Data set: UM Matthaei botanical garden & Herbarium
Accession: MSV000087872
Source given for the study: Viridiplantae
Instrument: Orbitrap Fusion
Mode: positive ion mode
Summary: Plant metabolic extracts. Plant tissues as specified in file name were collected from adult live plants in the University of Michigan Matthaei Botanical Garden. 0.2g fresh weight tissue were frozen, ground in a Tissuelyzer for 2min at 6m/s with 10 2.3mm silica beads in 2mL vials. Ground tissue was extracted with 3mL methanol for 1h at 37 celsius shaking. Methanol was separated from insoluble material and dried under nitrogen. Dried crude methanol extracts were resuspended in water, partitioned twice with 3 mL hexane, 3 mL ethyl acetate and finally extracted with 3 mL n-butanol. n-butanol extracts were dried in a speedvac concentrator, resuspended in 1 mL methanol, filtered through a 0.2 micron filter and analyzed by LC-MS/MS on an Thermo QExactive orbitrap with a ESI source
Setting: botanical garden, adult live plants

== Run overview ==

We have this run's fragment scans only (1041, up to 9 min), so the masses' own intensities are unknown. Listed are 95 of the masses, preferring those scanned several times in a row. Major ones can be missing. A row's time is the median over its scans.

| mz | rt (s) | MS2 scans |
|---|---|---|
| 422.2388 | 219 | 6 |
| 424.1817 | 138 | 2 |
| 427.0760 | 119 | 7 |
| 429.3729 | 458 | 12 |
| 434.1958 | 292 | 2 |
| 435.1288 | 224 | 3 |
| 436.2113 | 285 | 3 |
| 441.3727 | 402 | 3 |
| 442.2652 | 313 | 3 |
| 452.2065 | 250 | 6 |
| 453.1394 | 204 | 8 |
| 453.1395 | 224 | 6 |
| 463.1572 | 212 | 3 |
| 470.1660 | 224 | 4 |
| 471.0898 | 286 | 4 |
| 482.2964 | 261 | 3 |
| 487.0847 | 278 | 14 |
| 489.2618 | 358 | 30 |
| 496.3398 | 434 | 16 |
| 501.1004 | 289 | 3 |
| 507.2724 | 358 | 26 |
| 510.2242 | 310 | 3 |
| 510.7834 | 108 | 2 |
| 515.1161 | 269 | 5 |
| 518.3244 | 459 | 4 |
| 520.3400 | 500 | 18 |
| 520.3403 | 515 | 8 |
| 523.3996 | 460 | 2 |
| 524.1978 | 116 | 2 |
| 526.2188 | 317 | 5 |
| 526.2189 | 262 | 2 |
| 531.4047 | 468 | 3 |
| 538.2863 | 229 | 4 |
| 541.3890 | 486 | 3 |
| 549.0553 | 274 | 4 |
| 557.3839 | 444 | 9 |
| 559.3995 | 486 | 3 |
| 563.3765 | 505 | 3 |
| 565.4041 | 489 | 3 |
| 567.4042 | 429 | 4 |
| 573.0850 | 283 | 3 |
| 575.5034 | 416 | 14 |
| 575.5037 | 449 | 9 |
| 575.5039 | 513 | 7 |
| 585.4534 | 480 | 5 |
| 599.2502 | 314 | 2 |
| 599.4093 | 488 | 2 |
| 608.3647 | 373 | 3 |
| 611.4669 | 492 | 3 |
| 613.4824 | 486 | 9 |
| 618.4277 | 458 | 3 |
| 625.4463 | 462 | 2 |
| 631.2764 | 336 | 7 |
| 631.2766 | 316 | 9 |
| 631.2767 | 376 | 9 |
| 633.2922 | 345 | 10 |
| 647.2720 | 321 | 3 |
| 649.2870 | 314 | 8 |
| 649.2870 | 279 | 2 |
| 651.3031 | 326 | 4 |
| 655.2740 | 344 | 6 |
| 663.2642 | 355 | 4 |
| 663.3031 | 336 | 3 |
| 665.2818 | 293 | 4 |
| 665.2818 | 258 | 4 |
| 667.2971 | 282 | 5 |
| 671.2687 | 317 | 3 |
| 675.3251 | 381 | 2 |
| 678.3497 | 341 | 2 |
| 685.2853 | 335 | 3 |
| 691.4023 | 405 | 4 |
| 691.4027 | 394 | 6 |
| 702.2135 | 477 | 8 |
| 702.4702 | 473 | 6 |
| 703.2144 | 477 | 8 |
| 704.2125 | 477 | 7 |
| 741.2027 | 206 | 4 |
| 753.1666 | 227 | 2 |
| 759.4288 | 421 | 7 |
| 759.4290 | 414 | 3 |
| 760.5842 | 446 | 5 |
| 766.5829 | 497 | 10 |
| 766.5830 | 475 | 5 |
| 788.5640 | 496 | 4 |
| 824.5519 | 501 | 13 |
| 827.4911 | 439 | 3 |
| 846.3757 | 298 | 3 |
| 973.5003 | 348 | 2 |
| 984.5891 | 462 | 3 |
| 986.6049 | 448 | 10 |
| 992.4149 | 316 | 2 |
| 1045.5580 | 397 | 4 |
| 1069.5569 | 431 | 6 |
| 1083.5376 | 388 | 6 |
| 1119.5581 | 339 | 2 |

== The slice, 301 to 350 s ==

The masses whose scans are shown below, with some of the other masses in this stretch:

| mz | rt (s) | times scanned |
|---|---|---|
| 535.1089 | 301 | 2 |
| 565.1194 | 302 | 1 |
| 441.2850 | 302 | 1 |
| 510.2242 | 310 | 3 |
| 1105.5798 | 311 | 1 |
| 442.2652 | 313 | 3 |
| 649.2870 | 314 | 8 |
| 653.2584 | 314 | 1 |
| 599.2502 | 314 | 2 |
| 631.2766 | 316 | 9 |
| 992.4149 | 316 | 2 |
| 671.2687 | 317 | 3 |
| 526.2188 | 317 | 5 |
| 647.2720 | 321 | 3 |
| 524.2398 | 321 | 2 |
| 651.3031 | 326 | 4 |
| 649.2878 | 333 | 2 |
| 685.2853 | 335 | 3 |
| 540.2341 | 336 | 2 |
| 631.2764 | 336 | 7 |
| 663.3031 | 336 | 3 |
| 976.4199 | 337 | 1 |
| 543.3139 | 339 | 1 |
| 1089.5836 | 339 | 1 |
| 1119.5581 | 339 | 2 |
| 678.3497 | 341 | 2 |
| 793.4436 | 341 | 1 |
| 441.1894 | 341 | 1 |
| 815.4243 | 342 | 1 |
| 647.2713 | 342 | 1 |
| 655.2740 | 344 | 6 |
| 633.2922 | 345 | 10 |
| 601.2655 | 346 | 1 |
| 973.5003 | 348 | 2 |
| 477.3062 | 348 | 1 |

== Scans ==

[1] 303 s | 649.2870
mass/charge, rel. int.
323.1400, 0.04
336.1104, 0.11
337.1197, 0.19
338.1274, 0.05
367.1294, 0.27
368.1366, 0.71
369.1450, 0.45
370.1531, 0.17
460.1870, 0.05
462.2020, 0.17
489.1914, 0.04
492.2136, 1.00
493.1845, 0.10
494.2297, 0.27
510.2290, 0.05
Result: Best ion formula, uncertain: C34H41N4O9+. Another ion of the same compound would help confirm this.
Peak formulas, by exact mass: 323.1400 C19H19N2O3+; 336.1104 C19H16N2O4+•; 337.1197 C19H17N2O4+; 367.1294 C20H19N2O5+; 368.1366 C20H20N2O5+•; 369.1450 C20H21N2O5+; 370.1531 C20H22N2O5+•; 460.1870 C26H26N3O5+; 462.2020 C26H28N3O5+; 489.1914 C29H29O7+; 492.2136 C27H30N3O6+; 493.1845 C26H27N3O7+•; 494.2297 C27H32N3O6+; 510.2290 C32H32NO5+

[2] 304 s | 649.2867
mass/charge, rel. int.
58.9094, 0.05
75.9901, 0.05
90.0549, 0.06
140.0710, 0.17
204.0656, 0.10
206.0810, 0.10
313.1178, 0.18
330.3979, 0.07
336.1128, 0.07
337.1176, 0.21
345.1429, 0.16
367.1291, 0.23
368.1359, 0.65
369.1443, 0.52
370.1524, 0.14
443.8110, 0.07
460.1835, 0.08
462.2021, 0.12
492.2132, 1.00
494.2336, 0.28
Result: Best ion formula, uncertain: C34H41N4O9+. Another ion of the same compound would help confirm this.
Peak formulas, by exact mass: 90.0549 C3H8NO2+; 140.0710 C7H10NO2+; 204.0656 C11H10NO3+; 206.0810 C11H12NO3+; 336.1128 C22H14N3O+; 337.1176 C16H19NO7+•; 345.1429 C15H23NO8+•; 367.1291 C20H19N2O5+; 368.1359 C17H22NO8+; 369.1443 C20H21N2O5+; 370.1524 C20H22N2O5+•; 462.2021 C26H28N3O5+; 492.2132 C27H30N3O6+; 494.2336 C32H32NO4+

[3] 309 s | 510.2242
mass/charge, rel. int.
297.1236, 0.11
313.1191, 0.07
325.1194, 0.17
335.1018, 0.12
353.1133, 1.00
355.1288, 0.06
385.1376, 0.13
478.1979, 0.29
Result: Precursor loses CH4O to 478.1979. Candidate ion formulas, none certain: C27H32N3O7+ 0.11.

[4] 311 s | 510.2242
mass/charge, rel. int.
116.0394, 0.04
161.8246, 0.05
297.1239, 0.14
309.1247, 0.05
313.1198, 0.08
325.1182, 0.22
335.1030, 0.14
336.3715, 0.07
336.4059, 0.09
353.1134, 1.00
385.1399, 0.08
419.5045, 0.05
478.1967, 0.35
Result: Candidate ion formulas, none certain: C27H32N3O7+ 0.10.

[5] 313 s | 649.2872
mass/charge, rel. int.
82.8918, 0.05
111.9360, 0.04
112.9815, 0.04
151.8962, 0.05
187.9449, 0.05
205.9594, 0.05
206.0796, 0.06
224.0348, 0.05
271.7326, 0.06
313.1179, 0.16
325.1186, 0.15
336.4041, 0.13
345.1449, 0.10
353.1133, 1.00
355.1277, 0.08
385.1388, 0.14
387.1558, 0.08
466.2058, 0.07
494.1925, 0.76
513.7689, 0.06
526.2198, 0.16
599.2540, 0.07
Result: C34H41N4O9+; most likely C34H40N4O9 as [M+H]+. No structure assigned. A better scan would help confirm this.
Peak formulas, by exact mass: 313.1179 C17H17N2O4+; 325.1186 C18H17N2O4+; 345.1449 C18H21N2O5+; 353.1133 C19H17N2O5+; 385.1388 C17H23NO9+•; 387.1558 C20H23N2O6+; 494.1925 C26H28N3O7+; 526.2198 C27H32N3O8+

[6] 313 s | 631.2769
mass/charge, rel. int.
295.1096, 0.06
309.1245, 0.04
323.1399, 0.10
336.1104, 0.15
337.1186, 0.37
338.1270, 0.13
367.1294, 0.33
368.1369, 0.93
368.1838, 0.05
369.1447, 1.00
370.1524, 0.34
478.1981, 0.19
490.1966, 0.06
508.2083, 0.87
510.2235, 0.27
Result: C34H39N4O8+; most likely C34H38N4O8 as [M+H]+. No structure assigned. Likely class: Tetrapyrroles and derivatives.
Peak formulas, by exact mass: 309.1245 C18H17N2O3+; 323.1399 C19H19N2O3+; 336.1104 C19H16N2O4+•; 337.1186 C19H17N2O4+; 338.1270 C19H18N2O4+•; 367.1294 C20H19N2O5+; 368.1369 C20H20N2O5+•; 369.1447 C20H21N2O5+; 370.1524 C20H22N2O5+•; 478.1981 C26H28N3O6+; 490.1966 C27H28N3O6+; 508.2083 C27H30N3O7+; 510.2235 C27H32N3O7+

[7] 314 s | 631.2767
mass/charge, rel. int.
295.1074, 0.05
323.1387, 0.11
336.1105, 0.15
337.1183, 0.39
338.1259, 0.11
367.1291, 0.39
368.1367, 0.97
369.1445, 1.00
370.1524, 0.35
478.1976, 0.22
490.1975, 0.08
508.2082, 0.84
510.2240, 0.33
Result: C34H39N4O8+; most likely C34H38N4O8 as [M+H]+. No structure assigned. Likely class: Tetrapyrroles and derivatives.
Peak formulas, by exact mass: 295.1074 C17H15N2O3+; 323.1387 C19H19N2O3+; 336.1105 C19H16N2O4+•; 337.1183 C19H17N2O4+; 338.1259 C19H18N2O4+•; 367.1291 C20H19N2O5+; 368.1367 C20H20N2O5+•; 369.1445 C20H21N2O5+; 370.1524 C20H22N2O5+•; 478.1976 C26H28N3O6+; 490.1975 C27H28N3O6+; 508.2082 C27H30N3O7+; 510.2240 C27H32N3O7+

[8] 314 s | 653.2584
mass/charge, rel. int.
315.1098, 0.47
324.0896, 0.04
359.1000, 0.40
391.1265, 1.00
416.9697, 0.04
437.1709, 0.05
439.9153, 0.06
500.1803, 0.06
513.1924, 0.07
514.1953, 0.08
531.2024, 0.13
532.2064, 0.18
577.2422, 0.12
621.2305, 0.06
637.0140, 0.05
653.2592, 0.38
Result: Comes out with scan 6, and the two masses fit one molecule, C34H38N4O8, as [M+H]+ there and [M+Na]+ here. The ion is then C34H38N4NaO8+.
Peak formulas, by exact mass: 315.1098 C15H15N4O4+; 500.1803 C26H27N3NaO6+; 514.1953 C27H29N3NaO6+; 532.2064 C27H31N3NaO7+; 577.2422 C32H34N4NaO5+ (loss of C2H4O3); 653.2592 C34H38N4NaO8+ (precursor)

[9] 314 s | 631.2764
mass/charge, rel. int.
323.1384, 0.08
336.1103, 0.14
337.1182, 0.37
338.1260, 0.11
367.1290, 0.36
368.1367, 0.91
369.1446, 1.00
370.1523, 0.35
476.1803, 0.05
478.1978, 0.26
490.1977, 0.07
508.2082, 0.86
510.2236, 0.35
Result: C34H39N4O8+; most likely C34H38N4O8 as [M+H]+. No structure assigned. Likely class: Tetrapyrroles and derivatives.
Peak formulas, by exact mass: 336.1103 C19H16N2O4+•; 337.1182 C19H17N2O4+; 338.1260 C19H18N2O4+•; 367.1290 C20H19N2O5+; 368.1367 C20H20N2O5+•; 369.1446 C20H21N2O5+; 370.1523 C20H22N2O5+•; 478.1978 C26H28N3O6+; 490.1977 C27H28N3O6+; 508.2082 C27H30N3O7+; 510.2236 C27H32N3O7+

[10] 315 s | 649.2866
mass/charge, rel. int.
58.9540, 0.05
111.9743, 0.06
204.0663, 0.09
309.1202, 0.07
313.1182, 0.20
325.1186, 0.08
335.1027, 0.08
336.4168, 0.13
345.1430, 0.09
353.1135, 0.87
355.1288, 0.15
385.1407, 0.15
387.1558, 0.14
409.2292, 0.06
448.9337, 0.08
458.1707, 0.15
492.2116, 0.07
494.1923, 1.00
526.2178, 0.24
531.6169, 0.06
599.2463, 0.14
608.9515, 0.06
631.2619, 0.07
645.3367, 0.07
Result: C34H41N4O9+; most likely C34H40N4O9 as [M+H]+. No structure assigned. A better scan would help confirm this.
Peak formulas, by exact mass: 204.0663 C11H10NO3+; 309.1202 C13H17N4O5+; 313.1182 C17H17N2O4+; 325.1186 C18H17N2O4+; 335.1027 C19H15N2O4+; 353.1135 C19H17N2O5+; 355.1288 C19H19N2O5+; 385.1407 C20H21N2O6+; 387.1558 C20H23N2O6+; 458.1707 C26H24N3O5+; 494.1923 C26H28N3O7+; 526.2178 C27H32N3O8+

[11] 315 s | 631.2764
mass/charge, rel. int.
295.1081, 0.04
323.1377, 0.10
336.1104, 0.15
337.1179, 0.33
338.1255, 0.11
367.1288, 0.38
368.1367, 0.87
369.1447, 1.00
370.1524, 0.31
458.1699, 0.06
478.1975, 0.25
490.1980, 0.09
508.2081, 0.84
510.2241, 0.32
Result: C34H39N4O8+; most likely C34H38N4O8 as [M+H]+. No structure assigned. Likely class: Tetrapyrroles and derivatives.
Peak formulas, by exact mass: 295.1081 C17H15N2O3+; 336.1104 C19H16N2O4+•; 337.1179 C19H17N2O4+; 338.1255 C16H20NO7+; 367.1288 C20H19N2O5+; 368.1367 C20H20N2O5+•; 369.1447 C20H21N2O5+; 370.1524 C20H22N2O5+•; 478.1975 C26H28N3O6+; 490.1980 C27H28N3O6+; 508.2081 C27H30N3O7+; 510.2241 C27H32N3O7+

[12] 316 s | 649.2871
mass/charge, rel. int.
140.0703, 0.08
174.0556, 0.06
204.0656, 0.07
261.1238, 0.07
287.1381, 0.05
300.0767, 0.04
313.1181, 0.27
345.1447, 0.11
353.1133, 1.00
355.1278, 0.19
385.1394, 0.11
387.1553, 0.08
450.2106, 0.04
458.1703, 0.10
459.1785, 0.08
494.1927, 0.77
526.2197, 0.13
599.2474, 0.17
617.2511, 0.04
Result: C34H41N4O9+; most likely C34H40N4O9 as [M+H]+. No structure assigned. A better scan would help confirm this.
Peak formulas, by exact mass: 140.0703 C7H10NO2+; 174.0556 C10H8NO2+; 204.0656 C11H10NO3+; 261.1238 C14H17N2O3+; 300.0767 C18H10N3O2+; 313.1181 C17H17N2O4+; 345.1447 C18H21N2O5+; 353.1133 C19H17N2O5+; 355.1278 C16H21NO8+•; 385.1394 C20H21N2O6+; 387.1553 C20H23N2O6+; 459.1785 C23H27N2O8+; 494.1927 C26H28N3O7+; 526.2197 C27H32N3O8+

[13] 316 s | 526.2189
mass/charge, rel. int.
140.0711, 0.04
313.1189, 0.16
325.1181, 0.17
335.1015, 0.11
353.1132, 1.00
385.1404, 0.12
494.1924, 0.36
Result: Best ion formula, uncertain: C27H32N3O8+.
Peak formulas, by exact mass: 140.0711 C7H10NO2+; 313.1189 C17H17N2O4+; 325.1181 C18H17N2O4+; 335.1015 C16H17NO7+•; 353.1132 C19H17N2O5+; 385.1404 C20H21N2O6+; 494.1924 C26H28N3O7+ (loss of CH4O)

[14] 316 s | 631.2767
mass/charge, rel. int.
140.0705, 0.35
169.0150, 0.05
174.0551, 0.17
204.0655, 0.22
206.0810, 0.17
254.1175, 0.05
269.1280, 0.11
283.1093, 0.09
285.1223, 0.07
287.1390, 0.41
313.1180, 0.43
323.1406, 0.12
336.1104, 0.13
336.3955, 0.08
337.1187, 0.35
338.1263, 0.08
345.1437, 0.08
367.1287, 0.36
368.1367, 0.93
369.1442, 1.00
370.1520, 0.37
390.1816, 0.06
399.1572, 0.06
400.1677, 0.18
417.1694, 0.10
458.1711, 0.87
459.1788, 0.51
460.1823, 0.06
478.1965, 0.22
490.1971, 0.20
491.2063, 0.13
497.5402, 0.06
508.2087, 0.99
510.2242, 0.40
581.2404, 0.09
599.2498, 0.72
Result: C34H39N4O8+; most likely C34H38N4O8 as [M+H]+. No structure assigned. Likely class: Tetrapyrroles and derivatives.
Peak formulas, by exact mass: 140.0705 C7H10NO2+; 174.0551 C10H8NO2+; 204.0655 C11H10NO3+; 206.0810 C11H12NO3+; 254.1175 C16H16NO2+; 283.1093 C16H15N2O3+; 287.1390 C16H19N2O3+; 313.1180 C17H17N2O4+; 323.1406 C19H19N2O3+; 336.1104 C19H16N2O4+•; 337.1187 C19H17N2O4+; 367.1287 C20H19N2O5+; 368.1367 C20H20N2O5+•; 369.1442 C20H21N2O5+; 370.1520 C20H22N2O5+•; 390.1816 C23H24N3O3+; 399.1572 C21H23N2O6+; 458.1711 C26H24N3O5+; 459.1788 C23H27N2O8+; 490.1971 C27H28N3O6+; 508.2087 C27H30N3O7+; 510.2242 C27H32N3O7+; 581.2404 C33H33N4O6+; 599.2498 C33H35N4O7+ (loss of CH4O)

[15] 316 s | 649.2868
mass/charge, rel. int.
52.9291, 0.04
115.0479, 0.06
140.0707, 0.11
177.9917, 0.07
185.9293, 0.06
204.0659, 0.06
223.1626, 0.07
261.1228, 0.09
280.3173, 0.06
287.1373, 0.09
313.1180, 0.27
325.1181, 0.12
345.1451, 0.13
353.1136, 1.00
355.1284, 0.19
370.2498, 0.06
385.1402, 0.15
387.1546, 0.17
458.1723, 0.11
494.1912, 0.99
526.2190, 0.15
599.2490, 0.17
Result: C34H41N4O9+; most likely C34H40N4O9 as [M+H]+. No structure assigned. A better scan would help confirm this.
Peak formulas, by exact mass: 140.0707 C7H10NO2+; 204.0659 C11H10NO3+; 313.1180 C17H17N2O4+; 325.1181 C18H17N2O4+; 345.1451 C18H21N2O5+; 353.1136 C19H17N2O5+; 355.1284 C19H19N2O5+; 370.2498 C22H32N3O2+; 385.1402 C20H21N2O6+; 387.1546 C20H23N2O6+; 458.1723 C26H24N3O5+; 526.2190 C27H32N3O8+

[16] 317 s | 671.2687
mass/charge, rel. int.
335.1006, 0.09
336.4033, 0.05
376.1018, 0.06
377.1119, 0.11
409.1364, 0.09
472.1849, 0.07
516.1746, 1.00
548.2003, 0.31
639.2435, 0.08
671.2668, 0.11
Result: Elutes with scan 5, and together they fit one molecule, C34H40N4O9, as [M+H]+ there and [M+Na]+ here. Going by this scan only: Composition C33H44NaO13+; not identified further. A better scan would help confirm this.

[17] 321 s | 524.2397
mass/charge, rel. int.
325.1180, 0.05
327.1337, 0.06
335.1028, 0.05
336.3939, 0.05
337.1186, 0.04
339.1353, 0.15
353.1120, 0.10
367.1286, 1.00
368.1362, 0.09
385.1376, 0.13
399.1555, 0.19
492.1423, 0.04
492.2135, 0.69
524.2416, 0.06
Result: Precursor loses CH4O to 492.2135. Candidate ion formulas, none certain: C28H34N3O7+ 0.32.

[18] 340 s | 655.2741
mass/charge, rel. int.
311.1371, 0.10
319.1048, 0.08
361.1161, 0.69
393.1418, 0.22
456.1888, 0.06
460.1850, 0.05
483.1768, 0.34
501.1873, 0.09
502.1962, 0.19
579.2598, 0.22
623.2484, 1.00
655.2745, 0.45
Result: Likely C=CC1=C(C)C(Cc2[nH]c(C3c4[nH]c(CC5NC(=O)C(C)=C5CCO)c(C)c4C(=O)C3C(=O)OC)c(CCC(=O)O)c2C)NC1=O (C34H40N4O8, [M+Na]+). Likely class: Tetrapyrroles and derivatives.
Peak formulas, by exact mass: 311.1371 C16H20N2NaO3+; 319.1048 C14H15N4O5+; 456.1888 C25H27N3NaO4+; 460.1850 C24H27N3NaO5+; 483.1768 C25H27N2O8+; 502.1962 C26H29N3NaO6+; 623.2484 C33H36N4NaO7+ (loss of CH4O); 655.2745 C34H40N4NaO8+ (precursor)
Ranked candidates for C34H40N4O8 [M+Na]+: C=CC1=C(C)C(Cc2[nH]c(C3c4[nH]c(CC5NC(=O)C(C)=C5CCO)c(C)c4C(=O)C3C(=O)OC)c(CCC(=O)O)c2C)NC1=O (0.72); other (0.28)

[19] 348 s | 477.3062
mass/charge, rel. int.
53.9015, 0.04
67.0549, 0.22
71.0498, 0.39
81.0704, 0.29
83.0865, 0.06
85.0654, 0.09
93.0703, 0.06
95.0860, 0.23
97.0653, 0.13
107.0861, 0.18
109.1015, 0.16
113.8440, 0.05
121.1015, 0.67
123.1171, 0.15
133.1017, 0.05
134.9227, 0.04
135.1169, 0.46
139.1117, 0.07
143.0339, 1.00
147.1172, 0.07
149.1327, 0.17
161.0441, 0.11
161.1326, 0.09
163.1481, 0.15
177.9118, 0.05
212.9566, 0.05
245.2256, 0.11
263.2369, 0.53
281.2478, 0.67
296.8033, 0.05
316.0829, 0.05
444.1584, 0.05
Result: Best ion formula, uncertain: C24H45O9+. Another ion of the same compound would help confirm this.
Peak formulas, by exact mass: 67.0549 C5H7+; 71.0498 C4H7O+; 81.0704 C6H9+; 83.0865 C6H11+; 85.0654 C5H9O+; 93.0703 C7H9+; 95.0860 C7H11+; 97.0653 C6H9O+; 107.0861 C8H11+; 109.1015 C8H13+; 121.1015 C9H13+; 123.1171 C9H15+; 133.1017 C10H13+; 135.1169 C10H15+; 139.1117 C9H15O+; 143.0339 C6H7O4+; 147.1172 C11H15+; 149.1327 C11H17+; 161.0441 C6H9O5+; 161.1326 C12H17+; 163.1481 C12H19+; 263.2369 C18H31O+; 281.2478 C18H33O2+

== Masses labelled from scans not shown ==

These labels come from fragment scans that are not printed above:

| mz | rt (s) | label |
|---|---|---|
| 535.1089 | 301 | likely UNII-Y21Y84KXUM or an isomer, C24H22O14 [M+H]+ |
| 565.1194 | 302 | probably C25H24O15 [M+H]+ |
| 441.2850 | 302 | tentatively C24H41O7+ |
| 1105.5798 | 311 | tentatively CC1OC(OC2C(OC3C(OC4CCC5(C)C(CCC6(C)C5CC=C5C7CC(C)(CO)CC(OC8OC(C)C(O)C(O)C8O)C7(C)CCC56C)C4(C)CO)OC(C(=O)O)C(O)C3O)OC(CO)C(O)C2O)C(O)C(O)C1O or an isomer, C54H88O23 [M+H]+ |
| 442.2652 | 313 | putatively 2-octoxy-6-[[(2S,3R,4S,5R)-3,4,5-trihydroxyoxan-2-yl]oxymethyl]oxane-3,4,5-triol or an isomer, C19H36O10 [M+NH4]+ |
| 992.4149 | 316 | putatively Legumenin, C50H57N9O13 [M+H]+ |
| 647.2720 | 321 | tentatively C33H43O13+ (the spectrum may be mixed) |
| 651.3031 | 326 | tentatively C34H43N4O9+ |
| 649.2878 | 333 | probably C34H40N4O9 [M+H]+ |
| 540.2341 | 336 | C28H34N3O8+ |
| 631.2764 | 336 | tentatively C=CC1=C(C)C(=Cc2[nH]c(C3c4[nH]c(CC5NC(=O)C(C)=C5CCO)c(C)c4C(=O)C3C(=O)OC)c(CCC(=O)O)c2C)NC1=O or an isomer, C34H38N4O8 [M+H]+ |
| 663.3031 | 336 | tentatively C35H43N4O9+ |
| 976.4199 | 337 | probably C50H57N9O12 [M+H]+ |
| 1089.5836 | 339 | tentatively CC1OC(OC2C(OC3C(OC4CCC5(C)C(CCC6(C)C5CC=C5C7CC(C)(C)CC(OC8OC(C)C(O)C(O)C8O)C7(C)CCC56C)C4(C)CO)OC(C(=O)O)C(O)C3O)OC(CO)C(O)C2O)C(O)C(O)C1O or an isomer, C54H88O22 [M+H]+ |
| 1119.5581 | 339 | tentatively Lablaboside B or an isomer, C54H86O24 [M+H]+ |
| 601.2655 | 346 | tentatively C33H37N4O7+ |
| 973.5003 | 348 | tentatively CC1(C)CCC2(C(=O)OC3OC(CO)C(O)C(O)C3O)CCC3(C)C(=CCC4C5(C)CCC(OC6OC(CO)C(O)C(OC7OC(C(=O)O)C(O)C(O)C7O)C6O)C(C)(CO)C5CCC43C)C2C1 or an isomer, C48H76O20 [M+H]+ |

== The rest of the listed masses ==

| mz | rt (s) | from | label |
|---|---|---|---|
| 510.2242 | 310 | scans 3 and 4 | unassigned |
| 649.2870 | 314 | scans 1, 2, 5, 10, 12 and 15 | probably C34H40N4O9 [M+H]+ |
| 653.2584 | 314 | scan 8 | probably C34H38N4O8 [M+Na]+ |
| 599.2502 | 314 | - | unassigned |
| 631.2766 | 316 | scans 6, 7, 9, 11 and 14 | probably C34H38N4O8 [M+H]+ |
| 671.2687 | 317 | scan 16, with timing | probably C33H44NaO13+, though it may just be [M+Na]+ of the molecule that gives 649.2870 (C34H40N4O9) |
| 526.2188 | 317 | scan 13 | tentatively C27H32N3O8+ |
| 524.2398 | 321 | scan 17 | unassigned |
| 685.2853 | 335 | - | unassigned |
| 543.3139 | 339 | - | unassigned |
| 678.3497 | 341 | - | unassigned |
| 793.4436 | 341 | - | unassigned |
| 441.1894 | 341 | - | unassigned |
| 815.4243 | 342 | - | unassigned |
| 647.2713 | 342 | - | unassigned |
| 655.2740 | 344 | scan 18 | likely C=CC1=C(C)C(Cc2[nH]c(C3c4[nH]c(CC5NC(=O)C(C)=C5CCO)c(C)c4C(=O)C3C(=O)OC)c(CCC(=O)O)c2C)NC1=O, C34H40N4O8 [M+Na]+ |
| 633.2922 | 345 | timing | probably [M+H]+ of the molecule that gives 655.2740 (C34H40N4O8) |
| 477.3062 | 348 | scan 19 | tentatively C24H45O9+ |

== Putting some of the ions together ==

- At 344 s, 2 masses probably come from one molecule, likely C=CC1=C(C)C(Cc2[nH]c(C3c4[nH]c(CC5NC(=O)C(C)=C5CCO)c(C)c4C(=O)C3C(=O)OC)c(CCC(=O)O)c2C)NC1=O (C34H40N4O8): 655.2740 [M+Na]+ and 633.2922 [M+H]+.